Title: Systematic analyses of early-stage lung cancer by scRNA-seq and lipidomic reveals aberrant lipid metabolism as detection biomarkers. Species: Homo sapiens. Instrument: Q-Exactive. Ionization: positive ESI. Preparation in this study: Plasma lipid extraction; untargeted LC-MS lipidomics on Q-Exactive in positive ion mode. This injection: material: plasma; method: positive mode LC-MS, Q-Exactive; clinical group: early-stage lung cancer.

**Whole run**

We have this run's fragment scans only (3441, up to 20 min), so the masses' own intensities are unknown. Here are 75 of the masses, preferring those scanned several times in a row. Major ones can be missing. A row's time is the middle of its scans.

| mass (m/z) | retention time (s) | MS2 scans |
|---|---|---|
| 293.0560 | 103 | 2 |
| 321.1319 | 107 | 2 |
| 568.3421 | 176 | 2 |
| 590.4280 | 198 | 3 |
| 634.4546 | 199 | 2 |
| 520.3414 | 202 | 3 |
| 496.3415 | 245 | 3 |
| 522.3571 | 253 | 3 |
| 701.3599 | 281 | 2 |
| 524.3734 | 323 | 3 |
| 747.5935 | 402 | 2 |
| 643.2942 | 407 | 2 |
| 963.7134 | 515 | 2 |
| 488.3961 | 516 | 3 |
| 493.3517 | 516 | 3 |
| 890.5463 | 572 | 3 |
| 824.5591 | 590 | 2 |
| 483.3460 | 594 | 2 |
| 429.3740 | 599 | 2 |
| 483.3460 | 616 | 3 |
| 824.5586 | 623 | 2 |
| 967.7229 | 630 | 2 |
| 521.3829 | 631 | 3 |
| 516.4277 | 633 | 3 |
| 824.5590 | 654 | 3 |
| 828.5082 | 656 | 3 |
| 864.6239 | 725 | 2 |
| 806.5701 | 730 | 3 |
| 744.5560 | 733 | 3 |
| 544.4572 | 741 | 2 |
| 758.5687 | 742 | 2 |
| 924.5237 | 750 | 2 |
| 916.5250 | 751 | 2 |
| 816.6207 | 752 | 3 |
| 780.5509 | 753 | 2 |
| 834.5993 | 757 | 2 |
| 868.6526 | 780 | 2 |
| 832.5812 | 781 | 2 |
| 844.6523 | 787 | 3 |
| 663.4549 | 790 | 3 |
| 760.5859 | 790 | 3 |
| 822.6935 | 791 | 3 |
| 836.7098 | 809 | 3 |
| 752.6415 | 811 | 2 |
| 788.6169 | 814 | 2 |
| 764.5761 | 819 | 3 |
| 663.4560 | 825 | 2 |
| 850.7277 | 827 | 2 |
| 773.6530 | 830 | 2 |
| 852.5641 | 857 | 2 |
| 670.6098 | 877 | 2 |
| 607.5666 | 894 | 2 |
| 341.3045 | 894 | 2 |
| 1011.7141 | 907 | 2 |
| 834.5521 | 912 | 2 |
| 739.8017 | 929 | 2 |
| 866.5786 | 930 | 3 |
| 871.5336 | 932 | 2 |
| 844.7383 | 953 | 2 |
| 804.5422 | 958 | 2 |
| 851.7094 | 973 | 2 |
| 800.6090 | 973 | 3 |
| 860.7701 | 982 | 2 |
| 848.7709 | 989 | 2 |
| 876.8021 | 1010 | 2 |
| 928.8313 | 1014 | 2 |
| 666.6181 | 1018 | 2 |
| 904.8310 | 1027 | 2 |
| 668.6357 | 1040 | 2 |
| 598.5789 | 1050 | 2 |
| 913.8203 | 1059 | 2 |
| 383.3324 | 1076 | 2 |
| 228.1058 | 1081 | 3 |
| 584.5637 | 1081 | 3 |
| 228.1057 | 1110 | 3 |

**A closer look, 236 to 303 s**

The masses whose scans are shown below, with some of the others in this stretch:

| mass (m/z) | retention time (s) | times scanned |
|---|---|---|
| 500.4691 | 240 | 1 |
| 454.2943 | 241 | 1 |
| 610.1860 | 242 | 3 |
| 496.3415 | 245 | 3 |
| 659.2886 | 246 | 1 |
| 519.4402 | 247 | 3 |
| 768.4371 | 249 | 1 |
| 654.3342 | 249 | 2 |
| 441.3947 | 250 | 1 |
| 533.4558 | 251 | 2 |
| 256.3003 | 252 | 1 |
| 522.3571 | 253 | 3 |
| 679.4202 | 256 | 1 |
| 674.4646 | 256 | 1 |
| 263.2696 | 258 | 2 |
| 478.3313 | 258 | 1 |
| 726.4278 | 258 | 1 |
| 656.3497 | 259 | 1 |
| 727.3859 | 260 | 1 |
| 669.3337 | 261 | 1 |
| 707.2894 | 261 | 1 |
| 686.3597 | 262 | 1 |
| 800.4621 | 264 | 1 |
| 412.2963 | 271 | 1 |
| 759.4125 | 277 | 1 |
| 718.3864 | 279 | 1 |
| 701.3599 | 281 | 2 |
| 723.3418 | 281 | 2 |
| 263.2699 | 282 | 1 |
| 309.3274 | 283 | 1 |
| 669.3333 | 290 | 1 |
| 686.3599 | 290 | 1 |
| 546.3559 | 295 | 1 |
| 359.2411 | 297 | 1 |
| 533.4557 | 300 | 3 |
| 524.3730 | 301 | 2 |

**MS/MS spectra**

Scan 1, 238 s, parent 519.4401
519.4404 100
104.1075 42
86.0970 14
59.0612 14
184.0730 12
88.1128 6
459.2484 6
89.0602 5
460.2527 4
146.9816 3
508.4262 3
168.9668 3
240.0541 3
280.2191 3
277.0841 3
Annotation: By mass alone: 104.1075 C5H14NO+, 89.0602 C4H9O2+, 88.1128 C5H14N+, 86.0970 C5H12N+, 59.0612 C2H7N2+. Often a marker: 104.1075 (choline); isomers are possible.

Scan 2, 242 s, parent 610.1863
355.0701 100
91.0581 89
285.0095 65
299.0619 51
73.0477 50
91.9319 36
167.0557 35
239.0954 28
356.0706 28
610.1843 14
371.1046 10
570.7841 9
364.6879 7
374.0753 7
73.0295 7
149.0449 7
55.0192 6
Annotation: Reads as siloxane background ion.

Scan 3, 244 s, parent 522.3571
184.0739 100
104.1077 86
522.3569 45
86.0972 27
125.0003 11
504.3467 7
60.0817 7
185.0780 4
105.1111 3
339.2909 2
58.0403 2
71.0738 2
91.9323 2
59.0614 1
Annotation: Fragment formulas: 184.0739 C5H15NO4P+, 104.1077 C5H14NO+, 86.0972 C5H12N+. Lipid: LPC 18:1 (C26H52NO7P, [M+H]+).

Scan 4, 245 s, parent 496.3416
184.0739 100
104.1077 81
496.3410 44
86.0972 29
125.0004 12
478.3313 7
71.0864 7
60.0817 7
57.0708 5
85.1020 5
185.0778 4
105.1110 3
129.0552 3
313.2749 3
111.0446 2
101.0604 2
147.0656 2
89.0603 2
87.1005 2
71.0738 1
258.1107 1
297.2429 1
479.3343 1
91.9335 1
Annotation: Peaks explained: 478.3313 C24H49NO6P+, 184.0739 C5H15NO4P+, 125.0004 C2H6O4P+, 104.1077 C5H14NO+, 86.0972 C5H12N+, 71.0864 C5H11+. Fragments are those of a lysophosphatidylcholine. Mass fits LPC 16:0, C24H50NO7P, as [M+H]+. The spectrum gives chain length, not branching or attachment site.

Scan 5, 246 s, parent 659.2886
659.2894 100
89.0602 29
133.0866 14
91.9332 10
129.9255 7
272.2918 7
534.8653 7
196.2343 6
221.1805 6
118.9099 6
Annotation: Ion formula probably C33H50NaO8P2+. This ion alone may not settle the call.

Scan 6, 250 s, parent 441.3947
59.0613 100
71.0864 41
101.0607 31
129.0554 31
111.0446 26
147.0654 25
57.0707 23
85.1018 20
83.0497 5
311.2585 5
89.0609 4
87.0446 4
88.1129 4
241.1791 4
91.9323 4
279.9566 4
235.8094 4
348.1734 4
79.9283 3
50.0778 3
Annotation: Fragment formulas: 147.0654 C6H11O4+, 129.0554 C6H9O3+, 111.0446 C6H7O2+, 101.0607 C5H9O2+, 71.0864 C5H11+, 57.0707 C4H9+. Ion C27H53O4+, likely [M+H]+ of C27H52O4; structure open. Likely class: Fatty Acyls.
Candidates for C27H52O4 [M+H]+, with the chance of each:
  CCCCCCCCCCCCCOC(=O)CCCCC(=O)OCCCCCCCC (in silico) (14%)
  not listed (86%)

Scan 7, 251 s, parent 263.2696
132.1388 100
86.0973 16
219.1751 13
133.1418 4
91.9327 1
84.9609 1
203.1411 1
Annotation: Assigned product ions: 132.1388 C7H18NO+, 86.0973 C5H12N+. Ion formula probably C14H35N2O2+.

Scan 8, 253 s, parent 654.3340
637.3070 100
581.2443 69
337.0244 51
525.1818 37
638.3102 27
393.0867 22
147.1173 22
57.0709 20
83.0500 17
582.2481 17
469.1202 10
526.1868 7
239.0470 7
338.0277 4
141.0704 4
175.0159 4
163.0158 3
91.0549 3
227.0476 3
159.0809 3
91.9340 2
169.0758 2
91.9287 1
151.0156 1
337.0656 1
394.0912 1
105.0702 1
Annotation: Precursor loses NH3 to 637.3070. Ion C33H54NO8P2+, likely [M+NH4]+ of C33H50O8P2; structure open.
Candidates for C33H50O8P2 [M+NH4]+, with the chance of each:
  CC(C)(C)c1ccc(OP2(=O)OCC3(CO2)COP(=O)(Oc2ccc(C(C)(C)C)cc2C(C)(C)C)OC3)c(C(C)(C)C)c1 (51%)
  not listed (49%)

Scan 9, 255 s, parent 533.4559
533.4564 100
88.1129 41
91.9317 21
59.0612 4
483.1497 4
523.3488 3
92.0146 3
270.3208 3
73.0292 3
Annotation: Ion formula C32H62NaO4+; adduct and structure open. This ion alone may not settle the call.

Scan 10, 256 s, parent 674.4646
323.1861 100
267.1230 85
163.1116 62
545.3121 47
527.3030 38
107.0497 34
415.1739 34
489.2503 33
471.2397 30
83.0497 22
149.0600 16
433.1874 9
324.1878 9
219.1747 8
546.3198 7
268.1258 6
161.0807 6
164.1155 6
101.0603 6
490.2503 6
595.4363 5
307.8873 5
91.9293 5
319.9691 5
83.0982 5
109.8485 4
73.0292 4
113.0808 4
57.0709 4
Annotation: Peaks explained: 545.3121 C31H45O8+, 323.1861 C18H27O5+, 267.1230 C14H19O5+, 163.1116 C11H15O+. Likely CC(C)(C)c1cc(CCC(=O)OCC(CO)(CO)COC(=O)CCc2cc(C(C)(C)C)c(O)c(C(C)(C)C)c2)cc(C(C)(C)C)c1O (C39H60O8, [M+NH4]+). Likely class: Benzene and substituted derivatives.
Candidates for C39H60O8 [M+NH4]+, with the chance of each:
  CC(C)(C)c1cc(CCC(=O)OCC(CO)(CO)COC(=O)CCc2cc(C(C)(C)C)c(O)c(C(C)(C)C)c2)cc(C(C)(C)C)c1O (76%)
  not listed (24%)

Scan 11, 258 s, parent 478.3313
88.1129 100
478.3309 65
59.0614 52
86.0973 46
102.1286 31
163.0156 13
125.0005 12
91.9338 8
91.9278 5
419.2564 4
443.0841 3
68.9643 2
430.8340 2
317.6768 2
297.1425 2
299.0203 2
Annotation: Fragment formulas: 88.1129 C5H14N+, 86.0973 C5H12N+. A weak lead: LPC 16:0, C24H50NO7P, [M+H-H2O]+.

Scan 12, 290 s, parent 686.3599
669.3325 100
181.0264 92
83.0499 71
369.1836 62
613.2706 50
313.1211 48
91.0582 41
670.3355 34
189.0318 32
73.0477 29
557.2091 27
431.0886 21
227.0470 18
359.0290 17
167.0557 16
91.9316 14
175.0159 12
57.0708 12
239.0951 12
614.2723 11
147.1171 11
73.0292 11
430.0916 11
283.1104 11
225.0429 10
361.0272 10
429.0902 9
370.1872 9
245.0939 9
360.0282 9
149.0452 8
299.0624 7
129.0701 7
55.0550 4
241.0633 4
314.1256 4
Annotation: Precursor loses NH3 to 669.3325. Fragment formulas: 669.3325 C34H55O9P2+, 181.0264 C5H10O5P+. Ion formula probably C34H58NO9P2+.

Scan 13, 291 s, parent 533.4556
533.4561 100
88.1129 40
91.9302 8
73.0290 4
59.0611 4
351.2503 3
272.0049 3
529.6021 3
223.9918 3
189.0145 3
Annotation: Ion formula C32H62NaO4+; adduct and structure open. This ion alone may not settle the call.

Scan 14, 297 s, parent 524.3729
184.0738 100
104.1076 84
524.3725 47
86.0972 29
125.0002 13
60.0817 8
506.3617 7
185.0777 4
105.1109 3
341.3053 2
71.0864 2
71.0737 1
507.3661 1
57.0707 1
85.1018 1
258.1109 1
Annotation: Fragments: 184.0738 C5H15NO4P+, 104.1076 C5H14NO+. LPC 18:0, C26H54NO7P, [M+H]+; lysophosphatidylcholine by its class-specific fragments.

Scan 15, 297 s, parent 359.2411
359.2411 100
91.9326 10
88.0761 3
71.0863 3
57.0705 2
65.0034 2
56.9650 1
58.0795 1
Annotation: Ion formula C17H36NaO6+; adduct and structure open. This ion alone may not settle the call.

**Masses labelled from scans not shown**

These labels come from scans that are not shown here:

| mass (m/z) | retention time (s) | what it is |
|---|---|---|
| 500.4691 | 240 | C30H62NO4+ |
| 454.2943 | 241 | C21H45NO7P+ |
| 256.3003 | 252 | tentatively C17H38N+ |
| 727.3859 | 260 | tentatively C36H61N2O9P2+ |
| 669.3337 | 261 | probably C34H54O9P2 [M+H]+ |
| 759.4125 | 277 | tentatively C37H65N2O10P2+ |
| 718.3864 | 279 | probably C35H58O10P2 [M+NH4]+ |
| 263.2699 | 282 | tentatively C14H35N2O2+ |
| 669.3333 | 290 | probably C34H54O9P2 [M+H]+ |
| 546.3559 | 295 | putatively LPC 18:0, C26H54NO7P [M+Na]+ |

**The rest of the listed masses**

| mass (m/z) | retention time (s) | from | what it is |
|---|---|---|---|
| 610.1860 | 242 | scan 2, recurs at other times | probably a siloxane background ion (perhaps background, or a peak's tail) |
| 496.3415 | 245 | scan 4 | LPC 16:0, C24H50NO7P [M+H]+ |
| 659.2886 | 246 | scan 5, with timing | probably [M+Na]+ of the molecule that gives 654.3342 (C33H50O8P2) |
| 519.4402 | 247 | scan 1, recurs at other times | no label (perhaps background, or a peak's tail) |
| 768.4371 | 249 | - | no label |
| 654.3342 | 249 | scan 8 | probably C33H50O8P2 [M+NH4]+ |
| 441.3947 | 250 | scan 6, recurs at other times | probably C27H52O4 [M+H]+ (perhaps background, or a peak's tail) |
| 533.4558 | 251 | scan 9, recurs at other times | probably C32H62NaO4+ (perhaps background, or a peak's tail) |
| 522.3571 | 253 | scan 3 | LPC 18:1, C26H52NO7P [M+H]+ |
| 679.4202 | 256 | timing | probably [M+Na]+ of the molecule that gives 674.4646 (C39H60O8), usually a lab contaminant |
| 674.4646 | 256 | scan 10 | likely CC(C)(C)c1cc(CCC(=O)OCC(CO)(CO)COC(=O)CCc2cc(C(C)(C)C)c(O)c(C(C)(C)C)c2)cc(C(C)(C)C)c1O, C39H60O8 [M+NH4]+, usually a lab contaminant |
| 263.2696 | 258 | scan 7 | tentatively C14H35N2O2+ |
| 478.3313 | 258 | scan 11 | tentatively LPC 16:0, C24H50NO7P [M+H-H2O]+ |
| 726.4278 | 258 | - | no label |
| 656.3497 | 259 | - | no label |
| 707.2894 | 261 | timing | probably [M+K]+ of the molecule that gives 669.3337 (C34H54O9P2) |
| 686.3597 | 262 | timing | probably [M+NH4]+ of the molecule that gives 669.3337 (C34H54O9P2) |
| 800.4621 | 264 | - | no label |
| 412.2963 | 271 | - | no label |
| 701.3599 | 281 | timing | probably [M+H]+ of the molecule that gives 718.3864 (C35H58O10P2) |
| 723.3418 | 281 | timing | probably [M+Na]+ of the molecule that gives 718.3864 (C35H58O10P2) |
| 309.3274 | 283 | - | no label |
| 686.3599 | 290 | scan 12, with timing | probably [M+NH4]+ of the molecule that gives 669.3333 (C34H54O9P2) |
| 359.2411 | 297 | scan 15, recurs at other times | probably C17H36NaO6+ (perhaps background, or a peak's tail) |
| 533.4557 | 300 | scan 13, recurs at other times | probably C32H62NaO4+ (perhaps background, or a peak's tail) |
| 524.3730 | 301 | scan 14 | LPC 18:0, C26H54NO7P [M+H]+ |

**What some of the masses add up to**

- At 249 s, 2 masses probably come from one molecule, C33H50O8P2: 654.3342 [M+NH4]+ and 659.2886 [M+Na]+.
- At 256 s, 2 masses probably come from one molecule, likely CC(C)(C)c1cc(CCC(=O)OCC(CO)(CO)COC(=O)CCc2cc(C(C)(C)C)c(O)c(C(C)(C)C)c2)cc(C(C)(C)C)c1O (C39H60O8), usually a lab contaminant: 674.4646 [M+NH4]+ and 679.4202 [M+Na]+.
- At 261 s, 3 masses probably come from one molecule, C34H54O9P2: 669.3337 [M+H]+, 686.3597 [M+NH4]+ and 707.2894 [M+K]+.
- At 279 s, 3 masses probably come from one molecule, C35H58O10P2: 718.3864 [M+NH4]+, 701.3599 [M+H]+ and 723.3418 [M+Na]+.
- At 290 s, 2 masses probably come from one molecule, C34H54O9P2: 669.3333 [M+H]+ and 686.3599 [M+NH4]+.